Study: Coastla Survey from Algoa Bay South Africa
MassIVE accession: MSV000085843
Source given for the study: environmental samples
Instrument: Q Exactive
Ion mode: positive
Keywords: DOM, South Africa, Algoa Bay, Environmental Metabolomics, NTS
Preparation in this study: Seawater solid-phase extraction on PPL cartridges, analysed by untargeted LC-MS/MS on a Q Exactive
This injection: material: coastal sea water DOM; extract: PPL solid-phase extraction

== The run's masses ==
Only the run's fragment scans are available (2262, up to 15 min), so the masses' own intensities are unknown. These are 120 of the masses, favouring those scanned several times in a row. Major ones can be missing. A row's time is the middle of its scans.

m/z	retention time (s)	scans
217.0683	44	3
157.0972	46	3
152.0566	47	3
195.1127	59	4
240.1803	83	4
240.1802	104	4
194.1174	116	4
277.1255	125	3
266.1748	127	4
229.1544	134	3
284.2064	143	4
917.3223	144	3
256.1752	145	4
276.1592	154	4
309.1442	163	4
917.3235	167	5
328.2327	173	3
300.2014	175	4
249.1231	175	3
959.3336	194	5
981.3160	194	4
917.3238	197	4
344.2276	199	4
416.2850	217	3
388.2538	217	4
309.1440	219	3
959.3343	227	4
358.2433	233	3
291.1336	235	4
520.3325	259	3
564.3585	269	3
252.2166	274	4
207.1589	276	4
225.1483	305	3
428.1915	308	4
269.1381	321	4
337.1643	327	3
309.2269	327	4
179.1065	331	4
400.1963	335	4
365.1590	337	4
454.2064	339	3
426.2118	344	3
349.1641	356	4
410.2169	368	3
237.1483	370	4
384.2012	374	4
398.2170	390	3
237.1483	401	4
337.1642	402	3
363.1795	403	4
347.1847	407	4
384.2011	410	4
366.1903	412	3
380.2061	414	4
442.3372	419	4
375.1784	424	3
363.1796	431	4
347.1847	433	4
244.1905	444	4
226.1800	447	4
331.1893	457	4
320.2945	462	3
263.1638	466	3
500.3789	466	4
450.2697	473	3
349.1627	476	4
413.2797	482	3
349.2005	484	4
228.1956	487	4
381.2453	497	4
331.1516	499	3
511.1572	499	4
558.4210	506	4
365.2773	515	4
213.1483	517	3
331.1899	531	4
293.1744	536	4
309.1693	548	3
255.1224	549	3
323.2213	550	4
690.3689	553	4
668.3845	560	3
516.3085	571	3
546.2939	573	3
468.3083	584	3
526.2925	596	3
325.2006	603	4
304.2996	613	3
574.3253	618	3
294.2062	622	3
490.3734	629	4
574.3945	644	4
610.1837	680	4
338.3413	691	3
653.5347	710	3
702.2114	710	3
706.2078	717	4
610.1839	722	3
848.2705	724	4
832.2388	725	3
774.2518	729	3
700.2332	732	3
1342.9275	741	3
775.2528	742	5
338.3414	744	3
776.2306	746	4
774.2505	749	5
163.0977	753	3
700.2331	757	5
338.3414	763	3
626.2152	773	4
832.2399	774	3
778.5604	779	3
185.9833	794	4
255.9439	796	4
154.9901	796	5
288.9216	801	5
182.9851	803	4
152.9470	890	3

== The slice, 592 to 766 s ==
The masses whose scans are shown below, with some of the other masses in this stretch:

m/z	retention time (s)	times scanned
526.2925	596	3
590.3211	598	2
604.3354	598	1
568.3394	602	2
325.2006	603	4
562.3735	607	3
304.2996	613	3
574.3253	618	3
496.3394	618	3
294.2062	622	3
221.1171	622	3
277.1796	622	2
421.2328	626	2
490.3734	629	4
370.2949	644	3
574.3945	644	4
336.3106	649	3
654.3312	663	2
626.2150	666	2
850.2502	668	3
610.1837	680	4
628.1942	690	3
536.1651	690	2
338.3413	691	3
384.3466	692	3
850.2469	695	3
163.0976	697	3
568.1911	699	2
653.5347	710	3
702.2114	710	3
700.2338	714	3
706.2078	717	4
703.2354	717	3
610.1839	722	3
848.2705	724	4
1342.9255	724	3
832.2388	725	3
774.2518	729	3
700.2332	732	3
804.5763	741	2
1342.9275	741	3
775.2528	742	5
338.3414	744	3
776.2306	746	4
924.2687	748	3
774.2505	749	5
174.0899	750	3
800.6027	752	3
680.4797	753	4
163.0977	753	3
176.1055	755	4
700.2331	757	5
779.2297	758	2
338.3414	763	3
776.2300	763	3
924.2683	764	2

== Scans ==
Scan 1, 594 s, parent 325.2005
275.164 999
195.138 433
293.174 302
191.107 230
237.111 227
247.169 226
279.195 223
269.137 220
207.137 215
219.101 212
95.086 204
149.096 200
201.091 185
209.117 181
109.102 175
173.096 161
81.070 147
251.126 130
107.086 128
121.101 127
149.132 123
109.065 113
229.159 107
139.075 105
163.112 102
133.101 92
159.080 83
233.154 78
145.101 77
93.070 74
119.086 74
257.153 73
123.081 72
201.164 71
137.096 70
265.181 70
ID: Likely formula C18H28O5 ([M+H]+, ion C18H29O5+).
Peak formulas, by exact mass:
  m/z 81.070 C6H9+
  m/z 93.070 C7H9+
  m/z 95.086 C7H11+
  m/z 107.086 C8H11+
  m/z 109.065 C7H9O+
  m/z 109.102 C8H13+
  m/z 119.086 C9H11+
  m/z 121.101 C9H13+
  m/z 123.081 C8H11O+
  m/z 133.101 C10H13+
  m/z 137.096 C9H13O+
  m/z 139.075 C8H11O2+
  m/z 145.101 C11H13+
  m/z 149.096 C10H13O+
  m/z 149.132 C11H17+
  m/z 159.080 C11H11O+
  m/z 163.112 C11H15O+
  m/z 173.096 C12H13O+
  m/z 191.107 C12H15O2+
  m/z 195.138 C12H19O2+
  m/z 201.164 C15H21+
  m/z 229.159 C16H21O+
  m/z 233.154 C15H21O2+ (loss of C3H8O3)
  m/z 257.153 C17H21O2+
  m/z 265.181 C16H25O3+ (loss of C2H4O2)
  m/z 275.164 C17H23O3+
  m/z 279.195 C17H27O3+ (loss of CH2O2)

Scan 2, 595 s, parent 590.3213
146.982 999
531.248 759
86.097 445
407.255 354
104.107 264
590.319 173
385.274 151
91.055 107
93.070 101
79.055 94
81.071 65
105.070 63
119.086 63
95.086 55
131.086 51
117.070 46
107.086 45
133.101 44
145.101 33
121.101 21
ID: Tentatively the lipid LPC 22:6 (C30H50NO7P, [M+Na]+).
Peak formulas, by exact mass:
  m/z 79.055 C6H7+
  m/z 81.071 C6H9+
  m/z 86.097 C5H12N+
  m/z 91.055 C7H7+
  m/z 93.070 C7H9+
  m/z 95.086 C7H11+
  m/z 104.107 C5H14NO+
  m/z 105.070 C8H9+
  m/z 107.086 C8H11+
  m/z 117.070 C9H9+
  m/z 119.086 C9H11+
  m/z 131.086 C10H11+
  m/z 133.101 C10H13+
  m/z 146.982 C2H5NaO4P+
  m/z 531.248 C27H41NaO7P+ (loss of C3H9N)
  m/z 590.319 C30H50NNaO7P+ (precursor)

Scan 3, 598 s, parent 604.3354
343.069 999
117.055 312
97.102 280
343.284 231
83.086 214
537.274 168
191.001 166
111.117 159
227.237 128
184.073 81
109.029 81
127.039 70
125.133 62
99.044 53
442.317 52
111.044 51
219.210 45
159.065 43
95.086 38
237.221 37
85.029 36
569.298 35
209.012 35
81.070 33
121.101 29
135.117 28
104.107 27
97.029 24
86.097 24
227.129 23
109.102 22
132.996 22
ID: Low-mass fragments fit 127.039 C6H7O3+, 125.133 C9H17+, 117.055 C5H9O3+, 111.117 C8H15+, 111.044 C6H7O2+, 109.029 C6H5O2+, 99.044 C5H7O2+, 97.102 C7H13+, 83.086 C6H11+.

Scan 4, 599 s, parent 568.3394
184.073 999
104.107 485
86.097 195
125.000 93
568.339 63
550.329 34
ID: Appears at about the same time as scan 2, and the two masses fit one molecule, C30H50NO7P, as [M+Na]+ there and [M+H]+ here. Fragments are those of a lysophosphatidylcholine. Mass fits LPC 22:6, C30H50NO7P, as [M+H]+.
Peak formulas, by exact mass:
  m/z 86.097 C5H12N+
  m/z 104.107 C5H14NO+
  m/z 125.000 C2H6O4P+
  m/z 184.073 C5H15NO4P+
  m/z 568.339 C30H51NO7P+ (precursor)

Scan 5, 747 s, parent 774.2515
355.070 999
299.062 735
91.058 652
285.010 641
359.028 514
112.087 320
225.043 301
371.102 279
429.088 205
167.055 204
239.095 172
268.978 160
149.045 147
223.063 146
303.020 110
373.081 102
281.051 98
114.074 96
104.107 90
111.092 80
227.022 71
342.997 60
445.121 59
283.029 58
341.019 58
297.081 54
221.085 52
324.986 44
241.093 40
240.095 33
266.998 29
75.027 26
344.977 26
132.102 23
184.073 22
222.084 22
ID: Likely siloxane background ion.

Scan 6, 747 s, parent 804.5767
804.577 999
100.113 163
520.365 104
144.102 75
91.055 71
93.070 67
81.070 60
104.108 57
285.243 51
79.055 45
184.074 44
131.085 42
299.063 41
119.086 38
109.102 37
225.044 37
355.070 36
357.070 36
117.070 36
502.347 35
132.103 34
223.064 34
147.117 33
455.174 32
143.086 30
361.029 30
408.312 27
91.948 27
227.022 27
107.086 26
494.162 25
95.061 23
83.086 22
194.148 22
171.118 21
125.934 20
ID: Low-mass fragments fit 147.117 C11H15+, 144.102 C7H14NO2+, 143.086 C11H11+, 132.103 C6H14NO2+, 131.085 C10H11+, 119.086 C9H11+, 117.070 C9H9+, 109.102 C8H13+, 107.086 C8H11+, 104.108 C5H14NO+, 100.113 C6H14N+, 95.061 C5H7N2+, 93.070 C7H9+, 91.055 C7H7+, 83.086 C6H11+, 81.070 C6H9+, 79.055 C6H7+. Often a marker: 104.108 (choline), 91.055 (benzyl or tropylium); isomers are possible.

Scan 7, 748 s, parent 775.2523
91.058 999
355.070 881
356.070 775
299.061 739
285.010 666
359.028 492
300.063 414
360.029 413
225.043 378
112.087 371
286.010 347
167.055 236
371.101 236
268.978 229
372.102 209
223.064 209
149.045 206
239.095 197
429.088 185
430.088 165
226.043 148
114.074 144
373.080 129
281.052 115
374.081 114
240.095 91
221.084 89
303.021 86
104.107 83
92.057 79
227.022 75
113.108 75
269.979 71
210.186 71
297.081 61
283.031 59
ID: Low-mass fragments fit 149.045 C5H9O5+, 113.108 C6H13N2+, 112.087 C5H10N3+, 104.107 C5H14NO+.

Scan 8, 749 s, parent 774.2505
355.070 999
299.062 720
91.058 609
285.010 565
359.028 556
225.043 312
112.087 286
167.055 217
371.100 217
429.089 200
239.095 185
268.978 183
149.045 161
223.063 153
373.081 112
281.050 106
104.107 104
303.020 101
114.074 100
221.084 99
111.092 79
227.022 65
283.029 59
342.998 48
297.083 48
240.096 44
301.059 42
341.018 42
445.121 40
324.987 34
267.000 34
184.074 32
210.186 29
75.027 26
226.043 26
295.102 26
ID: Low-mass fragments fit 149.045 C5H9O5+, 112.087 C5H10N3+, 111.092 C6H11N2+, 104.107 C5H14NO+.

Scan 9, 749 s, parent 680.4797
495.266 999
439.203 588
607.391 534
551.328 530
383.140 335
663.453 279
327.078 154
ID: [M+NH4]+ of C42H63O4P, probably Tris(2,4-di-tert-butylphenyl)phosphate, CC(C)(C)c1ccc(OP(=O)(Oc2ccc(C(C)(C)C)cc2C(C)(C)C)Oc2ccc(C(C)(C)C)cc2C(C)(C)C)c(C(C)(C)C)c1.
Candidates for C42H63O4P [M+NH4]+, with the chance of each:
  Tris(2,4-di-tert-butylphenyl)phosphate, CC(C)(C)c1ccc(OP(=O)(Oc2ccc(C(C)(C)C)cc2C(C)(C)C)Oc2ccc(C(C)(C)C)cc2C(C)(C)C)c(C(C)(C)C)c1 84%
  none of these 16%
Peak formulas, by exact mass:
  m/z 383.140 C22H24O4P+
  m/z 439.203 C26H32O4P+
  m/z 495.266 C30H40O4P+
  m/z 551.328 C34H48O4P+
  m/z 607.391 C38H56O4P+ (loss of C4H11N)
  m/z 663.453 C42H64O4P+ (loss of NH3)

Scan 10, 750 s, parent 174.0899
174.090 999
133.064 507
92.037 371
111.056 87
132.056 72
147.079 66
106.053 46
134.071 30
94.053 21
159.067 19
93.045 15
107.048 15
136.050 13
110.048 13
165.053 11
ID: Precursor loses HCN to 147.079. Low-mass fragments fit 134.071 C7H8N3+, 132.056 C7H6N3+.

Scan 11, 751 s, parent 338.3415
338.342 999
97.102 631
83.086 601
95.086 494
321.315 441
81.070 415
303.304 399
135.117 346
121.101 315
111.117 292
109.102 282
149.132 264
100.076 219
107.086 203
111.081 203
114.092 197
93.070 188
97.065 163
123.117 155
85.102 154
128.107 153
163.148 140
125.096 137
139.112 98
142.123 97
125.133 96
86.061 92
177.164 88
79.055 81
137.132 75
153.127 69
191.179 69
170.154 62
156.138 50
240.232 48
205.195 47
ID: Likely formula C22H43NO ([M+H]+, ion C22H44NO+).
Peak formulas, by exact mass:
  m/z 79.055 C6H7+
  m/z 81.070 C6H9+
  m/z 83.086 C6H11+
  m/z 85.102 C6H13+
  m/z 86.061 C4H8NO+
  m/z 93.070 C7H9+
  m/z 95.086 C7H11+
  m/z 97.065 C6H9O+
  m/z 97.102 C7H13+
  m/z 100.076 C5H10NO+
  m/z 107.086 C8H11+
  m/z 109.102 C8H13+
  m/z 111.081 C7H11O+
  m/z 111.117 C8H15+
  m/z 114.092 C6H12NO+
  m/z 121.101 C9H13+
  m/z 123.117 C9H15+
  m/z 125.096 C8H13O+
  m/z 125.133 C9H17+
  m/z 128.107 C7H14NO+
  m/z 135.117 C10H15+
  m/z 137.132 C10H17+
  m/z 139.112 C9H15O+
  m/z 142.123 C8H16NO+
  m/z 149.132 C11H17+
  m/z 153.127 C10H17O+
  m/z 156.138 C9H18NO+
  m/z 163.148 C12H19+
  m/z 170.154 C10H20NO+
  m/z 177.164 C13H21+
  m/z 240.232 C15H30NO+ (loss of C7H14)
  m/z 303.304 C22H39+ (loss of H2O + NH3)
  m/z 321.315 C22H41O+ (loss of NH3)
  m/z 338.342 C22H44NO+ (precursor)

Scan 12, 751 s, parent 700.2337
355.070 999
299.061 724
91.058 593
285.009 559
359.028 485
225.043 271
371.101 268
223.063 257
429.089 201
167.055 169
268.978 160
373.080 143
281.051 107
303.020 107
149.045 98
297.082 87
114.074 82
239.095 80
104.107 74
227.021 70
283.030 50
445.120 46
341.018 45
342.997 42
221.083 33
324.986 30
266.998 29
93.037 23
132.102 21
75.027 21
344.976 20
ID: Low-mass fragments fit 149.045 C5H9O5+, 104.107 C5H14NO+.

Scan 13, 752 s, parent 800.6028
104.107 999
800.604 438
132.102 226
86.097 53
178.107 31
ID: Ion formula probably C48H82NO8+.
Peak formulas, by exact mass:
  m/z 86.097 C5H12N+
  m/z 104.107 C5H14NO+
  m/z 132.102 C6H14NO2+
  m/z 800.604 C48H82NO8+ (precursor)

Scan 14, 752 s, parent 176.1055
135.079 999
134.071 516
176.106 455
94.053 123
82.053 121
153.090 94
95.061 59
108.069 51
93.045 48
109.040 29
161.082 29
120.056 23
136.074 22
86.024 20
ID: Low-mass fragments fit 134.071 C7H8N3+.

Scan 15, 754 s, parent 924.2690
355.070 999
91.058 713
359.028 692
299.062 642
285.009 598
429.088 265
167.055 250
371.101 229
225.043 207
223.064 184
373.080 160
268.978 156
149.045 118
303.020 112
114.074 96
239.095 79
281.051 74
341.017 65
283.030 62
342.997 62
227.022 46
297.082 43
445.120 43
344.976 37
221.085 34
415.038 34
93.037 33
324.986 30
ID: Likely siloxane background ion.

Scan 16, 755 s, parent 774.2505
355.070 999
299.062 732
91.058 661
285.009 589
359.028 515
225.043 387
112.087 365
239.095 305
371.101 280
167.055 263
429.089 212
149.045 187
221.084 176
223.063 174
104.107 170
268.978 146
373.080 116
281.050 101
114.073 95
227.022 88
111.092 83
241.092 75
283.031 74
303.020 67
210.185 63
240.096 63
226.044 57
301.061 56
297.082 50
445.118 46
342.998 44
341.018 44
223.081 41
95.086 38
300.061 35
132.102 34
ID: Low-mass fragments fit 149.045 C5H9O5+, 112.087 C5H10N3+, 111.092 C6H11N2+, 104.107 C5H14NO+. Often a marker: 104.107 (choline); isomers are possible.

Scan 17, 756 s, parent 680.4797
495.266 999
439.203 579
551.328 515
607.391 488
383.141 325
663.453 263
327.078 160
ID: [M+NH4]+ of C42H63O4P, probably Tris(2,4-di-tert-butylphenyl)phosphate, CC(C)(C)c1ccc(OP(=O)(Oc2ccc(C(C)(C)C)cc2C(C)(C)C)Oc2ccc(C(C)(C)C)cc2C(C)(C)C)c(C(C)(C)C)c1.
Candidates for C42H63O4P [M+NH4]+, with the chance of each:
  Tris(2,4-di-tert-butylphenyl)phosphate, CC(C)(C)c1ccc(OP(=O)(Oc2ccc(C(C)(C)C)cc2C(C)(C)C)Oc2ccc(C(C)(C)C)cc2C(C)(C)C)c(C(C)(C)C)c1 84%
  none of these 16%
Peak formulas, by exact mass:
  m/z 383.141 C22H24O4P+
  m/z 439.203 C26H32O4P+
  m/z 495.266 C30H40O4P+
  m/z 551.328 C34H48O4P+
  m/z 607.391 C38H56O4P+ (loss of C4H11N)
  m/z 663.453 C42H64O4P+ (loss of NH3)

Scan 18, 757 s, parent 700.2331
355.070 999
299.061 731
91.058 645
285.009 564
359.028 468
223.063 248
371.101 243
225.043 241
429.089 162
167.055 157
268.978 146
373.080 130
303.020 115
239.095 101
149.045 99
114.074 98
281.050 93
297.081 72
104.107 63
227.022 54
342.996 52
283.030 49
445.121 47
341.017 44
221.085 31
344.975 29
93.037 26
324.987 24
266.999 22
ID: Likely siloxane background ion.

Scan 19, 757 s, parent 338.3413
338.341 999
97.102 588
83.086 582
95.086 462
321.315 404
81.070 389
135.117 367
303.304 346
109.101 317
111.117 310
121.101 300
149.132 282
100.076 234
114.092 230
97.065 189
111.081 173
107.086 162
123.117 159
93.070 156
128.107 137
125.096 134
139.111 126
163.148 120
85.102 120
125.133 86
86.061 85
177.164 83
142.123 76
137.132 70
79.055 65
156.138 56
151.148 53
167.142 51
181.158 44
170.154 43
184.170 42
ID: Likely formula C22H43NO ([M+H]+, ion C22H44NO+). Likely class: Fatty Acyls.
Peak formulas, by exact mass:
  m/z 79.055 C6H7+
  m/z 81.070 C6H9+
  m/z 83.086 C6H11+
  m/z 85.102 C6H13+
  m/z 86.061 C4H8NO+
  m/z 93.070 C7H9+
  m/z 95.086 C7H11+
  m/z 97.065 C6H9O+
  m/z 97.102 C7H13+
  m/z 100.076 C5H10NO+
  m/z 107.086 C8H11+
  m/z 109.101 C8H13+
  m/z 111.081 C7H11O+
  m/z 111.117 C8H15+
  m/z 114.092 C6H12NO+
  m/z 121.101 C9H13+
  m/z 123.117 C9H15+
  m/z 125.096 C8H13O+
  m/z 125.133 C9H17+
  m/z 128.107 C7H14NO+
  m/z 135.117 C10H15+
  m/z 137.132 C10H17+
  m/z 139.111 C9H15O+
  m/z 142.123 C8H16NO+
  m/z 149.132 C11H17+
  m/z 151.148 C11H19+
  m/z 156.138 C9H18NO+
  m/z 163.148 C12H19+
  m/z 170.154 C10H20NO+
  m/z 177.164 C13H21+
  m/z 184.170 C11H22NO+
  m/z 338.341 C22H44NO+ (precursor)

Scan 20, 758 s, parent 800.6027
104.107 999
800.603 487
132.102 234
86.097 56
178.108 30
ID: Ion formula probably C48H82NO8+.
Peak formulas, by exact mass:
  m/z 86.097 C5H12N+
  m/z 104.107 C5H14NO+
  m/z 132.102 C6H14NO2+
  m/z 800.603 C48H82NO8+ (precursor)

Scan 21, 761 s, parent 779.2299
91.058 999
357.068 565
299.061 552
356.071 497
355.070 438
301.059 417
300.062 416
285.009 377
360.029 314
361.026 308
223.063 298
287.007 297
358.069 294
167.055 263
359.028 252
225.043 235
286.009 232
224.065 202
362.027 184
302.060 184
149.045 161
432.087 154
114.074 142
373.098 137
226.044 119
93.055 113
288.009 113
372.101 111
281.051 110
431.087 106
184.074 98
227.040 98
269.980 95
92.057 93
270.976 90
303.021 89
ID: Low-mass fragments fit 149.045 C5H9O5+, 93.055 C3H9O3+.

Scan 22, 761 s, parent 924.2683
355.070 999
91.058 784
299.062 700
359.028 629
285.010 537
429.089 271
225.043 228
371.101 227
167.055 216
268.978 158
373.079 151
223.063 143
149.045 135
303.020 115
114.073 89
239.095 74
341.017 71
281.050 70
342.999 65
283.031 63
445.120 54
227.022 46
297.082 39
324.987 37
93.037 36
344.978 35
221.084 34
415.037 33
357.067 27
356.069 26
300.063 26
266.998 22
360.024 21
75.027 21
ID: Likely siloxane background ion.

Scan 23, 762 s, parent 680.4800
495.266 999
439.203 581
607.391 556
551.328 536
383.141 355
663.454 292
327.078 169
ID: [M+NH4]+ of C42H63O4P, probably Tris(2,4-di-tert-butylphenyl)phosphate, CC(C)(C)c1ccc(OP(=O)(Oc2ccc(C(C)(C)C)cc2C(C)(C)C)Oc2ccc(C(C)(C)C)cc2C(C)(C)C)c(C(C)(C)C)c1.
Candidates for C42H63O4P [M+NH4]+, with the chance of each:
  Tris(2,4-di-tert-butylphenyl)phosphate, CC(C)(C)c1ccc(OP(=O)(Oc2ccc(C(C)(C)C)cc2C(C)(C)C)Oc2ccc(C(C)(C)C)cc2C(C)(C)C)c(C(C)(C)C)c1 84%
  none of these 16%
Peak formulas, by exact mass:
  m/z 327.078 C18H16O4P+
  m/z 383.141 C22H24O4P+
  m/z 439.203 C26H32O4P+
  m/z 495.266 C30H40O4P+
  m/z 551.328 C34H48O4P+
  m/z 607.391 C38H56O4P+ (loss of C4H11N)
  m/z 663.454 C42H64O4P+ (loss of NH3)

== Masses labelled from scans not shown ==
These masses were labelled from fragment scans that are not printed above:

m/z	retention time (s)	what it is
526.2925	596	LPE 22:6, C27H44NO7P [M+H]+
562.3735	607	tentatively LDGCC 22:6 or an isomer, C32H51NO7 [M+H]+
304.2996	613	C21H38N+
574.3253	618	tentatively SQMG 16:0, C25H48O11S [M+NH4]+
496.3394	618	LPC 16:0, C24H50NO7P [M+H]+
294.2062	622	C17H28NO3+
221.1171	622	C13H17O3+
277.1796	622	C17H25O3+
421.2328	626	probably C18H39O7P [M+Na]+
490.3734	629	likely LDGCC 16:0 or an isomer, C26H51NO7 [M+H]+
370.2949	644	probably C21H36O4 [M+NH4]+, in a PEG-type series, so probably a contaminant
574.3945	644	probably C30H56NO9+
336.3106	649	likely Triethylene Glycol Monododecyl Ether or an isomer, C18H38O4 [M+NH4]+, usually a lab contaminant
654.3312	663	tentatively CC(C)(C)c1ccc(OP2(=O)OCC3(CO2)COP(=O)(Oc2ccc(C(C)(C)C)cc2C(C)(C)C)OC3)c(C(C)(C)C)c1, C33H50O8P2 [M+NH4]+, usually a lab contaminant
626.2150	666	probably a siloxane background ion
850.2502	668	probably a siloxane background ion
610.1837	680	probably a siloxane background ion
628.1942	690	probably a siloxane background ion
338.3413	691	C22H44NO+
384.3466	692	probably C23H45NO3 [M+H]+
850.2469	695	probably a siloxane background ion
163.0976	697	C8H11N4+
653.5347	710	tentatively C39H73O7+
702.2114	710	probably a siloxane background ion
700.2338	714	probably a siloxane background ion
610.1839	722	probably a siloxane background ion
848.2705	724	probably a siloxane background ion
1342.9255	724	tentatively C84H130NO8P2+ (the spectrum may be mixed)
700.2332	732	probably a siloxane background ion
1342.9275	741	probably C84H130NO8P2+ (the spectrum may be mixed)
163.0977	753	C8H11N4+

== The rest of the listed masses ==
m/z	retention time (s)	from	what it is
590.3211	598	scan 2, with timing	probably [M+Na]+ of the molecule that gives 568.3394 (LPC 22:6)
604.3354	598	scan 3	unlabelled
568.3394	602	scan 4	LPC 22:6, C30H50NO7P [M+H]+
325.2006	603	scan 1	probably C18H28O5 [M+H]+
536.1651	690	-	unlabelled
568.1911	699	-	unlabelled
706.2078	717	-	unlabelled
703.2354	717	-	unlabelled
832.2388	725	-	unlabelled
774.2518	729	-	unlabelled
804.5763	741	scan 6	unlabelled
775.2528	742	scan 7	unlabelled
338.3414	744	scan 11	probably C22H43NO [M+H]+
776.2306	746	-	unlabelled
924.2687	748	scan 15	probably a siloxane background ion
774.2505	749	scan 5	probably a siloxane background ion
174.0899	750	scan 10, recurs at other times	unlabelled (perhaps background, or a peak's tail)
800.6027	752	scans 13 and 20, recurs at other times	tentatively C48H82NO8+ (perhaps background, or a peak's tail)
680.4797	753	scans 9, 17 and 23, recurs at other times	likely Tris(2,4-di-tert-butylphenyl)phosphate, C42H63O4P [M+NH4]+, usually a lab contaminant (perhaps background, or a peak's tail)
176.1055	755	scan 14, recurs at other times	unlabelled (perhaps background, or a peak's tail)
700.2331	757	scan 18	probably a siloxane background ion
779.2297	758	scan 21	unlabelled
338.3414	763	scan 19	probably C22H43NO [M+H]+
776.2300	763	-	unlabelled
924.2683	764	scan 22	probably a siloxane background ion

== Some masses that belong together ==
- At 602 s, 2 masses probably come from one molecule, LPC 22:6 (C30H50NO7P): 568.3394 [M+H]+ and 590.3211 [M+Na]+.